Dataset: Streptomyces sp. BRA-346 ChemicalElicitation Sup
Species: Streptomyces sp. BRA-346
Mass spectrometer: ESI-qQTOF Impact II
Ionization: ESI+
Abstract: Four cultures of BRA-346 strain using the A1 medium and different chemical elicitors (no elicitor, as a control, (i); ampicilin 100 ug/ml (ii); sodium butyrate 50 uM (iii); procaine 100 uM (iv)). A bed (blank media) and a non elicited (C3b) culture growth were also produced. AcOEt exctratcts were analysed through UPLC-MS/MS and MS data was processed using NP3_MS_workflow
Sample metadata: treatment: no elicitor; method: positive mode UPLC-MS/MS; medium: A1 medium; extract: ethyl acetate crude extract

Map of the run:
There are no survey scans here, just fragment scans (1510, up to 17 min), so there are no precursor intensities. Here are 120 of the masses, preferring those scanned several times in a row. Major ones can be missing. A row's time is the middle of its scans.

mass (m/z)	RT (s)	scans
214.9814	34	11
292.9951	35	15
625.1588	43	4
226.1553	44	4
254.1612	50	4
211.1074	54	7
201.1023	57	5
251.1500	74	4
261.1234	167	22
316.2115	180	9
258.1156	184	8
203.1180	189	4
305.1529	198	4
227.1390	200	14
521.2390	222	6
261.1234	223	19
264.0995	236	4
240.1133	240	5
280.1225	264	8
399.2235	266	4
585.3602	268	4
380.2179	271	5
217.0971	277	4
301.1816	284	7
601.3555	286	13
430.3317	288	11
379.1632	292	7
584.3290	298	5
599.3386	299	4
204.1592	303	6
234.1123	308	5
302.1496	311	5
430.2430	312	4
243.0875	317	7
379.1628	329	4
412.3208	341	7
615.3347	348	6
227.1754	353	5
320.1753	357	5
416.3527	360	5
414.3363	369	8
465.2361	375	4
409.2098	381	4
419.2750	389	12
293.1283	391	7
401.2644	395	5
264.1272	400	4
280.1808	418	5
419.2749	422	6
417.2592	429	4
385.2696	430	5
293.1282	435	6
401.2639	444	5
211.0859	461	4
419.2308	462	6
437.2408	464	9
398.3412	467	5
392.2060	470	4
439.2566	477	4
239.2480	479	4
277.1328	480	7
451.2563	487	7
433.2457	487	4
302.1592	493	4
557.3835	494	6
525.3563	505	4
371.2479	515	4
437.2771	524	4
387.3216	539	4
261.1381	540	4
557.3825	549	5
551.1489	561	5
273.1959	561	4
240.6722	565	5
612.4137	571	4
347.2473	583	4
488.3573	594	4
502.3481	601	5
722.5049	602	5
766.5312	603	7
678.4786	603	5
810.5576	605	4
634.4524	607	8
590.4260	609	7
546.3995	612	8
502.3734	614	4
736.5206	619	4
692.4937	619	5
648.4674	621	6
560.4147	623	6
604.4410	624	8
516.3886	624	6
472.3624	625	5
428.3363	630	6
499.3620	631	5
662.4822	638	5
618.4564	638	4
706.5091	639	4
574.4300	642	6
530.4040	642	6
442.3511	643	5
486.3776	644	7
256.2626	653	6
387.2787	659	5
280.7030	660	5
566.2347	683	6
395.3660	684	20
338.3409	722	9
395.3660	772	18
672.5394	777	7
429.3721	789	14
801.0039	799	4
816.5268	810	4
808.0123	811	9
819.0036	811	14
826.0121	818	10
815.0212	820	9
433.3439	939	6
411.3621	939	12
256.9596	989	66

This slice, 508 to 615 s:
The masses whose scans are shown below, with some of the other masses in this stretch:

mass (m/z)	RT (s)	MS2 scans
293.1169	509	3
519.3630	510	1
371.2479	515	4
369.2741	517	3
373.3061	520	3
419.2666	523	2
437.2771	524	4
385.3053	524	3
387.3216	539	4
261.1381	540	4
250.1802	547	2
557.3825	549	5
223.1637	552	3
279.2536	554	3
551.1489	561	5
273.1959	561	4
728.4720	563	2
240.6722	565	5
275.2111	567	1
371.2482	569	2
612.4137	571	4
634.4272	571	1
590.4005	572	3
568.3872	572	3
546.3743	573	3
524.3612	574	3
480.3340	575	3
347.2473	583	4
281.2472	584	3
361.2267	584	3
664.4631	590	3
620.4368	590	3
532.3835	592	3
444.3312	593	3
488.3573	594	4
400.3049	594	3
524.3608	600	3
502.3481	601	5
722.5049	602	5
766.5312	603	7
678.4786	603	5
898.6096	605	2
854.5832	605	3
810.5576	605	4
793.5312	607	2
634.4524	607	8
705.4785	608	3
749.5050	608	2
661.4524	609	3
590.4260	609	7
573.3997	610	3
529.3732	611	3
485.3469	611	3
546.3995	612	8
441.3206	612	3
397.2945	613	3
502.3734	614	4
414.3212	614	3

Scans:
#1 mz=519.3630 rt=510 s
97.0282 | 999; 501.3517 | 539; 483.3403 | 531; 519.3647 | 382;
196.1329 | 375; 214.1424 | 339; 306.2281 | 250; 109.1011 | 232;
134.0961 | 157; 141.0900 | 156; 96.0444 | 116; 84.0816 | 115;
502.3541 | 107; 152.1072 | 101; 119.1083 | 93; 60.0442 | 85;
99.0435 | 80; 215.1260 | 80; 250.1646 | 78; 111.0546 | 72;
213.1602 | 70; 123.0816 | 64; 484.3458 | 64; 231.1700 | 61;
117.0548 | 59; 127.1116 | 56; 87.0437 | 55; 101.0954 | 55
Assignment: Fragments with one fitting formula: 152.1072 C9H14NO+, 134.0961 C9H12N+, 109.1011 C8H13+, 97.0282 C5H5O2+, 96.0444 C5H6NO+.

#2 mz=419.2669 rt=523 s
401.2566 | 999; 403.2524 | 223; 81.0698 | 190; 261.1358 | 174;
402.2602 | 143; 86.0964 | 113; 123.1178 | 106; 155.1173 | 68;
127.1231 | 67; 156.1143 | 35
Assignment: Losses from the precursor: H2O to 401.2566. Fragments with one fitting formula: 127.1231 C7H15N2+, 86.0964 C5H12N+, 81.0698 C6H9+. Tentative formulas, best first: C25H36N2NaO2+, score 0.12.

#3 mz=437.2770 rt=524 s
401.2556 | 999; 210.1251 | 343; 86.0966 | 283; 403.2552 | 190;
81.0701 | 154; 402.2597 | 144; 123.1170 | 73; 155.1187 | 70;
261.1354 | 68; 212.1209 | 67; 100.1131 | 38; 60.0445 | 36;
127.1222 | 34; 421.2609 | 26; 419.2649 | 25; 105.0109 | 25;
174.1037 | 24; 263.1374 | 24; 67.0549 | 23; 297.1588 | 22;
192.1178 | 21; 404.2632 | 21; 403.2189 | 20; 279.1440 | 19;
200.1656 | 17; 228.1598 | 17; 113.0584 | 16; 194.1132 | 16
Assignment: Losses from the precursor: 2 H2O to 401.2556. Fragments with one fitting formula: 123.1170 C9H15+, 86.0966 C5H12N+, 81.0701 C6H9+. Possible markers: 86.0966 (leucine or isoleucine immonium).

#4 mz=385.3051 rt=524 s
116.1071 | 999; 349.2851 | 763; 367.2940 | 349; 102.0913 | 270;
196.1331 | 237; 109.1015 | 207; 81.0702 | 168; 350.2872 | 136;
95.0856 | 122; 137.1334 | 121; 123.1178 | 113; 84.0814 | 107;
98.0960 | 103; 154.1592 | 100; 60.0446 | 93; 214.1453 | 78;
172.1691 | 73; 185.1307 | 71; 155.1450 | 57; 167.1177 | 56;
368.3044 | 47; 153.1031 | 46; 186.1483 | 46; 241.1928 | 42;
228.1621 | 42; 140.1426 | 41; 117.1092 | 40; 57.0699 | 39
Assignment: Losses from the precursor: H2O to 367.2940, 2 H2O to 349.2851. Likely formula C21H40N2O4 ([M+H]+, ion C21H41N2O4+).

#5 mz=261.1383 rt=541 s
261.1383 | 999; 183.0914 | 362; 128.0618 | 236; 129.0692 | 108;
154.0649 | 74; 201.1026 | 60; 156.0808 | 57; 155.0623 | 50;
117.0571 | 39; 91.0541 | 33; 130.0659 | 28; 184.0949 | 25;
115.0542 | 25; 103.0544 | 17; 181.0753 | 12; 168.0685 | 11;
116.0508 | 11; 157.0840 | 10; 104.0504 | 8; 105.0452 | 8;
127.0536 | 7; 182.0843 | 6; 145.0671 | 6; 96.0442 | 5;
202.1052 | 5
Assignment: Losses from the precursor: C6H6 to 183.0914. Fragment formulas: 183.0914 C12H11N2+, 156.0808 C11H10N+, 154.0649 C11H8N+, 129.0692 C10H9+, 115.0542 C9H7+, 91.0541 C7H7+. [M+H]+ of C18H16N2; a weak lead is 2,5-dibenzylpyrazine, c1ccc(Cc2cnc(Cc3ccccc3)cn2)cc1 or something close to it.
Ranked candidates for C18H16N2 [M+H]+: 2,5-dibenzylpyrazine, c1ccc(Cc2cnc(Cc3ccccc3)cn2)cc1 (37%); 4,6-dibenzylpyrimidine, c1ccc(Cc2cc(Cc3ccccc3)ncn2)cc1 (4%); none of these (59%)

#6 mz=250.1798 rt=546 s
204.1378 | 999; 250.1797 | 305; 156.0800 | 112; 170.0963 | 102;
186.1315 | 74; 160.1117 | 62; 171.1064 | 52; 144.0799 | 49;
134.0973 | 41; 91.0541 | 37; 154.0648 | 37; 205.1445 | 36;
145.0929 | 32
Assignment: Losses from the precursor: C2H6O to 204.1378. Fragments: 204.1378 C13H18NO+, 170.0963 C12H12N+. Likely formula C15H23NO2 ([M+H]+, ion C15H24NO2+).

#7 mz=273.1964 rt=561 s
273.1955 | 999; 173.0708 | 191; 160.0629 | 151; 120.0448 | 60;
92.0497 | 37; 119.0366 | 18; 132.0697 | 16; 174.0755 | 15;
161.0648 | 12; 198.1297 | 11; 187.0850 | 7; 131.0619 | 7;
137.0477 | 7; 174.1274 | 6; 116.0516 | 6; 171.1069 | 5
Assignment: Assigned product ions: 173.0708 C10H9N2O+, 120.0448 C7H6NO+, 92.0497 C6H6N+. [M+H]+ of C17H24N2O, probably 2-nonyl-3H-quinazolin-4-one, CCCCCCCCCc1nc2ccccc2c(=O)[nH]1. Likely class: Diazanaphthalenes.
Ranked candidates for C17H24N2O [M+H]+: 2-nonyl-3H-quinazolin-4-one, CCCCCCCCCc1nc2ccccc2c(=O)[nH]1 (71%); none of these (29%)

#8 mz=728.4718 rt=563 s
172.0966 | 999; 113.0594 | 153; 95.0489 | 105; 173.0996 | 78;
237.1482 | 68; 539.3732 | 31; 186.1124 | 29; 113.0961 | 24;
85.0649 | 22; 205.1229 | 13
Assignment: Fragments with one fitting formula: 172.0966 C8H14NO3+, 113.0594 C6H9O2+, 95.0489 C6H7O+. Tentative formulas, best first: C42H66NO9+, score 0.69. The first would be C42H65NO9 as [M+H]+.

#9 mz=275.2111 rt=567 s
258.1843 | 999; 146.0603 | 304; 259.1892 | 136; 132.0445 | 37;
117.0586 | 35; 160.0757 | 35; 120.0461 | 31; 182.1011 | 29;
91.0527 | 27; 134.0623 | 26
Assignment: Losses from the precursor: NH3 to 258.1843. Peaks explained: 258.1843 C17H24NO+, 146.0603 C9H8NO+. Likely formula C17H26N2O ([M+H]+, ion C17H27N2O+).
Ranked candidates for C17H26N2O [M+H]+: CCCCCCCCCC1NC(=O)c2ccccc2N1 (in silico) (6%); 2-nonan-3-yl-2,3-dihydro-1H-quinazolin-4-one, CCCCCCC(CC)C1NC(=O)c2ccccc2N1 (4%); CCCCCCCCC1(C)NC(=O)c2ccccc2N1 (in silico) (3%); none of these (87%)

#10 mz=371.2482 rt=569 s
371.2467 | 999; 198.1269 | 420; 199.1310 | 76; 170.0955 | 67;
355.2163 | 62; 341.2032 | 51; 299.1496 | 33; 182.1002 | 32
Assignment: Tentative composition C26H31N2+. Another ion of the same compound would help confirm this.

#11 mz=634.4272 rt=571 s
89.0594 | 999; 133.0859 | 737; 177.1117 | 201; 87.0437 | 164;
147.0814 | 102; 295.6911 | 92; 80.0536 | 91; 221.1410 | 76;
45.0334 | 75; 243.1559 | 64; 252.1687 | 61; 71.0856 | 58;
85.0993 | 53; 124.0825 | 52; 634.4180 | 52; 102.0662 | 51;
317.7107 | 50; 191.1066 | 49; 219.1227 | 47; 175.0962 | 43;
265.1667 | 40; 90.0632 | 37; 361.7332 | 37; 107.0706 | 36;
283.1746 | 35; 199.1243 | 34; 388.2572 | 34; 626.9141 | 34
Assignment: Fragments with one fitting formula: 133.0859 C6H13O3+, 89.0594 C4H9O2+, 87.0437 C4H7O2+, 71.0856 C5H11+, 45.0334 C2H5O+. Possible markers: 133.0859 (polyethylene glycol unit), 89.0594 (polyethylene glycol unit).

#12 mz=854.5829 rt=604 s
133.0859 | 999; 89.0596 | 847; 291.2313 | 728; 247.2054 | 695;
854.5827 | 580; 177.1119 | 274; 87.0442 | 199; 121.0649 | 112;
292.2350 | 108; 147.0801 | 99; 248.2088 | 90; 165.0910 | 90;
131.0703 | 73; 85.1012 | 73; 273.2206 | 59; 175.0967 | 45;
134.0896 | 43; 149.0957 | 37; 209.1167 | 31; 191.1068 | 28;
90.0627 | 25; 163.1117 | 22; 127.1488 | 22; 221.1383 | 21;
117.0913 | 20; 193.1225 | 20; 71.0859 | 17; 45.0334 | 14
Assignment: Peaks explained: 133.0859 C6H13O3+, 89.0596 C4H9O2+. [M+NH4]+ of C43H80O15; a weak lead is CCCCCCCCCc1ccc(OCCOCCOCCOCCOCCOCCOCCOCCOCCOCCOCCOCCOCCOCCO)cc1 or something close to it.
Ranked candidates for C43H80O15 [M+NH4]+: CCCCCCCCCc1ccc(OCCOCCOCCOCCOCCOCCOCCOCCOCCOCCOCCOCCOCCOCCO)cc1 (41%); CCCCCCC(C)(C)c1ccc(OCCOCCOCCOCCOCCOCCOCCOCCOCCOCCOCCOCCOCCOCCO)cc1 (19%); none of these (40%)

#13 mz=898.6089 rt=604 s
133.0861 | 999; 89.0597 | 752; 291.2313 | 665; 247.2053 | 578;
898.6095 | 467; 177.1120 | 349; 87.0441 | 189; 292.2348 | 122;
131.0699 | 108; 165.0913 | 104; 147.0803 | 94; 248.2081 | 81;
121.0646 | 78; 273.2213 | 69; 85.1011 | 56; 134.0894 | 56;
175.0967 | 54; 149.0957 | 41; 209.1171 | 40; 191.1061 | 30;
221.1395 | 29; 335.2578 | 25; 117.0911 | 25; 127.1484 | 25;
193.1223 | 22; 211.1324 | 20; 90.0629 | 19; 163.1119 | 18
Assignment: [M+NH4]+ of C45H84O16; a weak lead is CCCCCCCCCc1ccc(OCCOCCOCCOCCOCCOCCOCCOCCOCCOCCOCCOCCOCCOCCOCCO)cc1 or something close to it.
Ranked candidates for C45H84O16 [M+NH4]+: CCCCCCCCCc1ccc(OCCOCCOCCOCCOCCOCCOCCOCCOCCOCCOCCOCCOCCOCCOCCO)cc1 (39%); CCC(C)CCC(CC)c1ccc(OCCOCCOCCOCCOCCOCCOCCOCCOCCOCCOCCOCCOCCOCCOCCO)cc1 (4%); none of these (57%)

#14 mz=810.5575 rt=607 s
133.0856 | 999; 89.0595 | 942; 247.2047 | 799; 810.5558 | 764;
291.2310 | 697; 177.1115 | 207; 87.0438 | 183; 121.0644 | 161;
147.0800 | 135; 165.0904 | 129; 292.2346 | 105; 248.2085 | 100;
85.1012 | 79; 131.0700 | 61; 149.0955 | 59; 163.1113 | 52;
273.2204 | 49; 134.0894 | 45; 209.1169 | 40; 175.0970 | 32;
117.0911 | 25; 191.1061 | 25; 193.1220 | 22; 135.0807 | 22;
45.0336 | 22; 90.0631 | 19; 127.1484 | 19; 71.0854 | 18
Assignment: Fragments: 133.0856 C6H13O3+, 89.0595 C4H9O2+. [M+NH4]+ of C41H76O14; a weak lead is CCCCCCCCCc1ccc(OCCOCCOCCOCCOCCOCCOCCOCCOCCOCCOCCOCCOCCO)cc1 or something close to it.
Ranked candidates for C41H76O14 [M+NH4]+: CCCCCCCCCc1ccc(OCCOCCOCCOCCOCCOCCOCCOCCOCCOCCOCCOCCOCCO)cc1 (23%); CCCCCCC(C)(C)c1ccc(OCCOCCOCCOCCOCCOCCOCCOCCOCCOCCOCCOCCOCCO)cc1 (5%); CCC(C)CCC(CC)c1ccc(OCCOCCOCCOCCOCCOCCOCCOCCOCCOCCOCCOCCOCCO)cc1 (5%); CCCCCC(C)(CC)c1ccc(OCCOCCOCCOCCOCCOCCOCCOCCOCCOCCOCCOCCOCCO)cc1 (3%); none of these (64%)

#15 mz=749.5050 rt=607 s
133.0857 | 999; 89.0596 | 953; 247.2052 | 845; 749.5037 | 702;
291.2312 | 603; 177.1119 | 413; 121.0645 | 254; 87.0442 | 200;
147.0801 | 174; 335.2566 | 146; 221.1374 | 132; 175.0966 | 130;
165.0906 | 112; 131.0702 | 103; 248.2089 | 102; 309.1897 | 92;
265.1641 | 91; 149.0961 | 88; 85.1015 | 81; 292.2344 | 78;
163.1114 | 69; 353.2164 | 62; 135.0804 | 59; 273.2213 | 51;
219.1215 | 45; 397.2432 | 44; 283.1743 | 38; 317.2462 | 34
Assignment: [M+H]+ of C39H72O13; a weak lead is CCCCCCCCCc1ccc(OCCOCCOCCOCCOCCOCCOCCOCCOCCOCCOCCOCCO)cc1 or something close to it.
Ranked candidates for C39H72O13 [M+H]+: CCCCCCCCCc1ccc(OCCOCCOCCOCCOCCOCCOCCOCCOCCOCCOCCOCCO)cc1 (38%); none of these (62%)

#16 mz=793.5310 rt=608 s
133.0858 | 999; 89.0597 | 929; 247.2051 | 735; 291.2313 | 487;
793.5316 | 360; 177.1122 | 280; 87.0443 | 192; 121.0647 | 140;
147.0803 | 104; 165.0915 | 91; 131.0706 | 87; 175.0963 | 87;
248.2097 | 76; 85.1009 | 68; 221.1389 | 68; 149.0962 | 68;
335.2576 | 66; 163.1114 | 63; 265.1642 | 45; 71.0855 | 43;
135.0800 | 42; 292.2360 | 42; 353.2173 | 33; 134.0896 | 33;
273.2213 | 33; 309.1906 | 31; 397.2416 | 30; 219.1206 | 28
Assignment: Elutes with scan 14, and the two masses fit one molecule, C41H76O14, as [M+NH4]+ there and [M+H]+ here. [M+H]+ of C41H76O14; a weak lead is CCCCCCCCCc1ccc(OCCOCCOCCOCCOCCOCCOCCOCCOCCOCCOCCOCCOCCO)cc1 or something close to it.
Ranked candidates for C41H76O14 [M+H]+: CCCCCCCCCc1ccc(OCCOCCOCCOCCOCCOCCOCCOCCOCCOCCOCCOCCOCCO)cc1 (31%); CCC(C)CCC(CC)c1ccc(OCCOCCOCCOCCOCCOCCOCCOCCOCCOCCOCCOCCOCCO)cc1 (5%); CCCCCCC(C)(C)c1ccc(OCCOCCOCCOCCOCCOCCOCCOCCOCCOCCOCCOCCOCCO)cc1 (3%); none of these (61%)

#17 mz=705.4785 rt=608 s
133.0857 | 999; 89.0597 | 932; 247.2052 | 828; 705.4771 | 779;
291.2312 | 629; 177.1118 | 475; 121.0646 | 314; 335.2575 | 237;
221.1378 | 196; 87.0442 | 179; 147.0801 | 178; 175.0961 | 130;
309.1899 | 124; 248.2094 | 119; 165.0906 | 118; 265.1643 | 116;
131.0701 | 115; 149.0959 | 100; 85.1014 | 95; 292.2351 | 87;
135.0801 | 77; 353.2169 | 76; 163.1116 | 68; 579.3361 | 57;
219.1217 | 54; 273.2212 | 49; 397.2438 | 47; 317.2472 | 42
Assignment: Fragments: 291.2312 C19H31O2+, 247.2052 C17H27O+, 177.1118 C8H17O4+, 133.0857 C6H13O3+, 121.0646 C8H9O+, 89.0597 C4H9O2+. [M+H]+ of C37H68O12; a weak lead is CCCCCCCCCc1ccc(OCCOCCOCCOCCOCCOCCOCCOCCOCCOCCOCCO)cc1 or something close to it.
Ranked candidates for C37H68O12 [M+H]+: CCCCCCCCCc1ccc(OCCOCCOCCOCCOCCOCCOCCOCCOCCOCCOCCO)cc1 (38%); CCCCCCC(C)(C)c1ccc(OCCOCCOCCOCCOCCOCCOCCOCCOCCOCCOCCO)cc1 (4%); CCC(C)CCC(CC)c1ccc(OCCOCCOCCOCCOCCOCCOCCOCCOCCOCCOCCO)cc1 (3%); none of these (55%)

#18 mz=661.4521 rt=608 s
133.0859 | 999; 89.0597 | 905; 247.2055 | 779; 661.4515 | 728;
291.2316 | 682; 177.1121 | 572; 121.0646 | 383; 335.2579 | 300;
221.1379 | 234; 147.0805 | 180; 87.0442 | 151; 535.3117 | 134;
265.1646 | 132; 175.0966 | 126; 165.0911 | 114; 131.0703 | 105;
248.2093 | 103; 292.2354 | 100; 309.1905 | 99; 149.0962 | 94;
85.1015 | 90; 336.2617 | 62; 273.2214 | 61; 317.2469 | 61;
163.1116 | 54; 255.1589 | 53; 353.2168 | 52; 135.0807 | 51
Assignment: Assigned ions: 291.2316 C19H31O2+, 247.2055 C17H27O+, 177.1121 C8H17O4+, 133.0859 C6H13O3+, 121.0646 C8H9O+, 89.0597 C4H9O2+. Tentative composition C35H65O11+.

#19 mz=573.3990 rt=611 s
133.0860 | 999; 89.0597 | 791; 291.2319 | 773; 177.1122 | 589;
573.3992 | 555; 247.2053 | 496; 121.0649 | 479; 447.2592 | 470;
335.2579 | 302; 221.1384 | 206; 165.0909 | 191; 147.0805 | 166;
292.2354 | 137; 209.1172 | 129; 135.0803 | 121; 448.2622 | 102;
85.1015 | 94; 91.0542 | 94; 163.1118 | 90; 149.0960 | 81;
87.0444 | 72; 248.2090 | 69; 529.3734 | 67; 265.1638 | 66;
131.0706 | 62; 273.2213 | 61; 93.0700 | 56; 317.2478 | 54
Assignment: Fragments: 291.2319 C19H31O2+, 247.2053 C17H27O+. [M+H]+ of C31H56O9; a weak lead is CCCCCCC(C)(C)c1ccc(OCCOCCOCCOCCOCCOCCOCCOCCO)cc1 or something close to it.
Ranked candidates for C31H56O9 [M+H]+: CCCCCCC(C)(C)c1ccc(OCCOCCOCCOCCOCCOCCOCCOCCO)cc1 (18%); CCCCCCCCCc1ccc(OCCOCCOCCOCCOCCOCCOCCOCCO)cc1 (15%); none of these (67%)

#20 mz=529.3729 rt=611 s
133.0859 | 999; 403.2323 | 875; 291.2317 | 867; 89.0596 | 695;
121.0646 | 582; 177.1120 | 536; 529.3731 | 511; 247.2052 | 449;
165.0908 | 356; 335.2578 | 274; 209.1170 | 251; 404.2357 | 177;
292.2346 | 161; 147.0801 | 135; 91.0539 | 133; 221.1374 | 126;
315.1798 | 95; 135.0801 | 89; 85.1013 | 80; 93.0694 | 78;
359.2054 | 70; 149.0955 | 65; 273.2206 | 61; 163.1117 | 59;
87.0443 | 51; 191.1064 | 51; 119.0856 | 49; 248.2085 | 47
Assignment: Fragments: 403.2323 C20H35O8+, 291.2317 C19H31O2+, 247.2052 C17H27O+, 121.0646 C8H9O+. Likely formula C29H52O8 ([M+H]+, ion C29H53O8+).
Ranked candidates for C29H52O8 [M+H]+: CCCCCCCCCc1ccc(OCCOCCOCCOCCOCCOCCOCCO)cc1 (22%); CCCCCCC(C)(C)c1ccc(OCCOCCOCCOCCOCCOCCOCCO)cc1 (15%); none of these (63%)

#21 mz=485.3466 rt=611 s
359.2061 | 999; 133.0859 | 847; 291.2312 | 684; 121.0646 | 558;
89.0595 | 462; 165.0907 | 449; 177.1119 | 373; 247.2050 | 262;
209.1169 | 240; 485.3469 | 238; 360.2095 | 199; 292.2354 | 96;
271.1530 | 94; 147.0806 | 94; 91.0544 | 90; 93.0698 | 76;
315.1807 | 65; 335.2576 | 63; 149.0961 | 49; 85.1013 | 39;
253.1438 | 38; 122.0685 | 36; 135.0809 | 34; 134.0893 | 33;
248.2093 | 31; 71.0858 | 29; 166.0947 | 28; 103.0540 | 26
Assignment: [M+H]+ of C27H48O7; a weak lead is CCCCCCCCCc1ccc(OCCOCCOCCOCCOCCOCCO)cc1 or something close to it.
Ranked candidates for C27H48O7 [M+H]+: CCCCCCCCCc1ccc(OCCOCCOCCOCCOCCOCCO)cc1 (12%); CCCCCCC(C)(C)c1ccc(OCCOCCOCCOCCOCCOCCO)cc1 (12%); none of these (76%)

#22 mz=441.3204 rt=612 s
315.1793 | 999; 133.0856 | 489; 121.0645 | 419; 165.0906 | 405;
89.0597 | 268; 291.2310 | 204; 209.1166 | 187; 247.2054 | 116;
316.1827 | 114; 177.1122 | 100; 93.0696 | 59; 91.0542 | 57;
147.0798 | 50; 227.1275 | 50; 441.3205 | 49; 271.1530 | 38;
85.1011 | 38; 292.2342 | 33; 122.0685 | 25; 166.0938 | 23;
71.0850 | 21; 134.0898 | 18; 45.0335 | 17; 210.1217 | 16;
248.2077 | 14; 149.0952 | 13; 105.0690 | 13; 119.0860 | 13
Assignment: Likely formula C25H44O6 ([M+H]+, ion C25H45O6+).
Ranked candidates for C25H44O6 [M+H]+: CCCCCCC(C)(C)c1ccc(OCCOCCOCCOCCOCCO)cc1 (23%); CCCCCCCCCc1ccc(OCCOCCOCCOCCOCCO)cc1 (22%); none of these (55%)

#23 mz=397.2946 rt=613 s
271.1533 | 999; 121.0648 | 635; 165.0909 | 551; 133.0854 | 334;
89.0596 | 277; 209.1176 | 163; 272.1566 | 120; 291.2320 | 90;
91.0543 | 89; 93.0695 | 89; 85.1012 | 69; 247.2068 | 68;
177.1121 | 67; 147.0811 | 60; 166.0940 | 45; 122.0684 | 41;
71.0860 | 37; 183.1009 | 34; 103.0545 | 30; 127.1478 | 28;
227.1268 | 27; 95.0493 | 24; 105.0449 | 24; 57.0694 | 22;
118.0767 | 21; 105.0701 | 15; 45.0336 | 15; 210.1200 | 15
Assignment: Likely formula C23H40O5 ([M+H]+, ion C23H41O5+).
Ranked candidates for C23H40O5 [M+H]+: CCCCCCC(C)(C)c1ccc(OCCOCCOCCOCCO)cc1 (25%); nonoxynol 4, CCCCCCCCCc1ccc(OCCOCCOCCOCCO)cc1 (19%); none of these (56%)

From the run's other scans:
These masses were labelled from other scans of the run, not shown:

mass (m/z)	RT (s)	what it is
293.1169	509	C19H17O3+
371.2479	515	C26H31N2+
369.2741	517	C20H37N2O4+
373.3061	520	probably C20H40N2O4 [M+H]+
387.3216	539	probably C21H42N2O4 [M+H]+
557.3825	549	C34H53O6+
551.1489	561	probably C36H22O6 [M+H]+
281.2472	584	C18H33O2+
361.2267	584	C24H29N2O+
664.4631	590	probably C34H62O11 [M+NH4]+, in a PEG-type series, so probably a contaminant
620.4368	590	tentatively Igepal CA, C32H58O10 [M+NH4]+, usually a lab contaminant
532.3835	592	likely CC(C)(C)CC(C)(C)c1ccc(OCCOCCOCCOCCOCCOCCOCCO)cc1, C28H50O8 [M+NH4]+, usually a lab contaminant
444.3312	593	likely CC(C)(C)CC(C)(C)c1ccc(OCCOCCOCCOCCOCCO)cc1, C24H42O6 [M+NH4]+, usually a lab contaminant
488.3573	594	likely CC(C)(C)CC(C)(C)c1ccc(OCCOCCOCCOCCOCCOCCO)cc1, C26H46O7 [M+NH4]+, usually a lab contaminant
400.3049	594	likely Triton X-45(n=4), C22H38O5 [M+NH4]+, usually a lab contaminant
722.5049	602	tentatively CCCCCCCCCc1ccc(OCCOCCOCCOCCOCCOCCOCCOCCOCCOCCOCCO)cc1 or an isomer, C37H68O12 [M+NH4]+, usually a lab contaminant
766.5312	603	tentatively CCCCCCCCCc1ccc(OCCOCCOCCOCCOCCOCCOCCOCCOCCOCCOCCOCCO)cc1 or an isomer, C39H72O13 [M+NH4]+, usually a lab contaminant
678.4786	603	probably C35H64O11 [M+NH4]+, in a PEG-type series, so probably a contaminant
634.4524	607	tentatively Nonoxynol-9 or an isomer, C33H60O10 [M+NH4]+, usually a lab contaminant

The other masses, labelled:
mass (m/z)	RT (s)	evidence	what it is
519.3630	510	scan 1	no label
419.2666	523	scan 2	no label
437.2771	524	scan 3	no label
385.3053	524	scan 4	probably C21H40N2O4 [M+H]+
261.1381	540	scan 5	tentatively 2,5-dibenzylpyrazine or an isomer, C18H16N2 [M+H]+
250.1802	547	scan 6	probably C15H23NO2 [M+H]+
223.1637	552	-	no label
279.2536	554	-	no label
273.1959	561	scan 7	likely 2-nonyl-3H-quinazolin-4-one, C17H24N2O [M+H]+
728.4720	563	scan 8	no label
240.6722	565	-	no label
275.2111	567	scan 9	probably C17H26N2O [M+H]+
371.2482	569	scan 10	tentatively C26H31N2+
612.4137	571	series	likely an ethoxylated polymer, one of a series with steps of C2H4O
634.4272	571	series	likely an ethoxylated polymer, one of a series with steps of C2H4O
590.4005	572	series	likely an ethoxylated polymer, one of a series with steps of C2H4O
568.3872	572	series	likely an ethoxylated polymer, one of a series with steps of C2H4O
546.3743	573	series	likely an ethoxylated polymer, one of a series with steps of C2H4O
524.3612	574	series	likely an ethoxylated polymer, one of a series with steps of C2H4O
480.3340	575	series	likely an ethoxylated polymer, one of a series with steps of C2H4O
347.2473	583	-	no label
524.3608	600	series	likely an ethoxylated polymer, one of a series with steps of C2H4O
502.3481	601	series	likely an ethoxylated polymer, one of a series with steps of C2H4O
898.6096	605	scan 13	tentatively CCCCCCCCCc1ccc(OCCOCCOCCOCCOCCOCCOCCOCCOCCOCCOCCOCCOCCOCCOCCO)cc1 or an isomer, C45H84O16 [M+NH4]+, usually a lab contaminant
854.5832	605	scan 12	tentatively CCCCCCCCCc1ccc(OCCOCCOCCOCCOCCOCCOCCOCCOCCOCCOCCOCCOCCOCCO)cc1 or an isomer, C43H80O15 [M+NH4]+, usually a lab contaminant
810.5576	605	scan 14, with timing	probably [M+NH4]+ of the molecule that gives 793.5312 (C41H76O14), usually a lab contaminant
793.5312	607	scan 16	tentatively CCCCCCCCCc1ccc(OCCOCCOCCOCCOCCOCCOCCOCCOCCOCCOCCOCCOCCO)cc1 or an isomer, C41H76O14 [M+H]+, usually a lab contaminant
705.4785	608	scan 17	tentatively CCCCCCCCCc1ccc(OCCOCCOCCOCCOCCOCCOCCOCCOCCOCCOCCO)cc1 or an isomer, C37H68O12 [M+H]+, usually a lab contaminant
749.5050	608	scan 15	tentatively CCCCCCCCCc1ccc(OCCOCCOCCOCCOCCOCCOCCOCCOCCOCCOCCOCCO)cc1 or an isomer, C39H72O13 [M+H]+, usually a lab contaminant
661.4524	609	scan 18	tentatively C35H65O11+, in a PEG-type series, so probably a contaminant
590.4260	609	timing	probably [M+NH4]+ of the molecule that gives 573.3997 (C31H56O9), usually a lab contaminant
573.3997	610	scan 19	tentatively CCCCCCC(C)(C)c1ccc(OCCOCCOCCOCCOCCOCCOCCOCCO)cc1 or an isomer, C31H56O9 [M+H]+, usually a lab contaminant
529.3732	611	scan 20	probably C29H52O8 [M+H]+, in a PEG-type series, so probably a contaminant
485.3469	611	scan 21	tentatively CCCCCCCCCc1ccc(OCCOCCOCCOCCOCCOCCO)cc1 or an isomer, C27H48O7 [M+H]+, usually a lab contaminant
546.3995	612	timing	probably [M+NH4]+ of the molecule that gives 529.3732 (C29H52O8), in a PEG-type series, so probably a contaminant
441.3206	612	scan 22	probably C25H44O6 [M+H]+, in a PEG-type series, so probably a contaminant
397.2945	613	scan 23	probably C23H40O5 [M+H]+, in a PEG-type series, so probably a contaminant
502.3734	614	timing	probably [M+NH4]+ of the molecule that gives 485.3469 (tentatively CCCCCCCCCc1ccc(OCCOCCOCCOCCOCCOCCO)cc1 or an isomer), usually a lab contaminant
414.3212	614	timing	probably [M+NH4]+ of the molecule that gives 397.2945 (C23H40O5), in a PEG-type series, so probably a contaminant

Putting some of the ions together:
- At 607 s, 2 masses probably come from one molecule, tentatively CCCCCCCCCc1ccc(OCCOCCOCCOCCOCCOCCOCCOCCOCCOCCOCCOCCOCCO)cc1 or an isomer (C41H76O14), usually a lab contaminant: 793.5312 [M+H]+ and 810.5576 [M+NH4]+.
- At 610 s, 2 masses probably come from one molecule, tentatively CCCCCCC(C)(C)c1ccc(OCCOCCOCCOCCOCCOCCOCCOCCO)cc1 or an isomer (C31H56O9), usually a lab contaminant: 573.3997 [M+H]+ and 590.4260 [M+NH4]+.
- At 611 s, 2 masses probably come from one molecule, C29H52O8, in a PEG-type series, so probably a contaminant: 529.3732 [M+H]+ and 546.3995 [M+NH4]+.
- At 611 s, 2 masses probably come from one molecule, tentatively CCCCCCCCCc1ccc(OCCOCCOCCOCCOCCOCCO)cc1 or an isomer (C27H48O7), usually a lab contaminant: 485.3469 [M+H]+ and 502.3734 [M+NH4]+.
- At 613 s, 2 masses probably come from one molecule, C23H40O5, in a PEG-type series, so probably a contaminant: 397.2945 [M+H]+ and 414.3212 [M+NH4]+.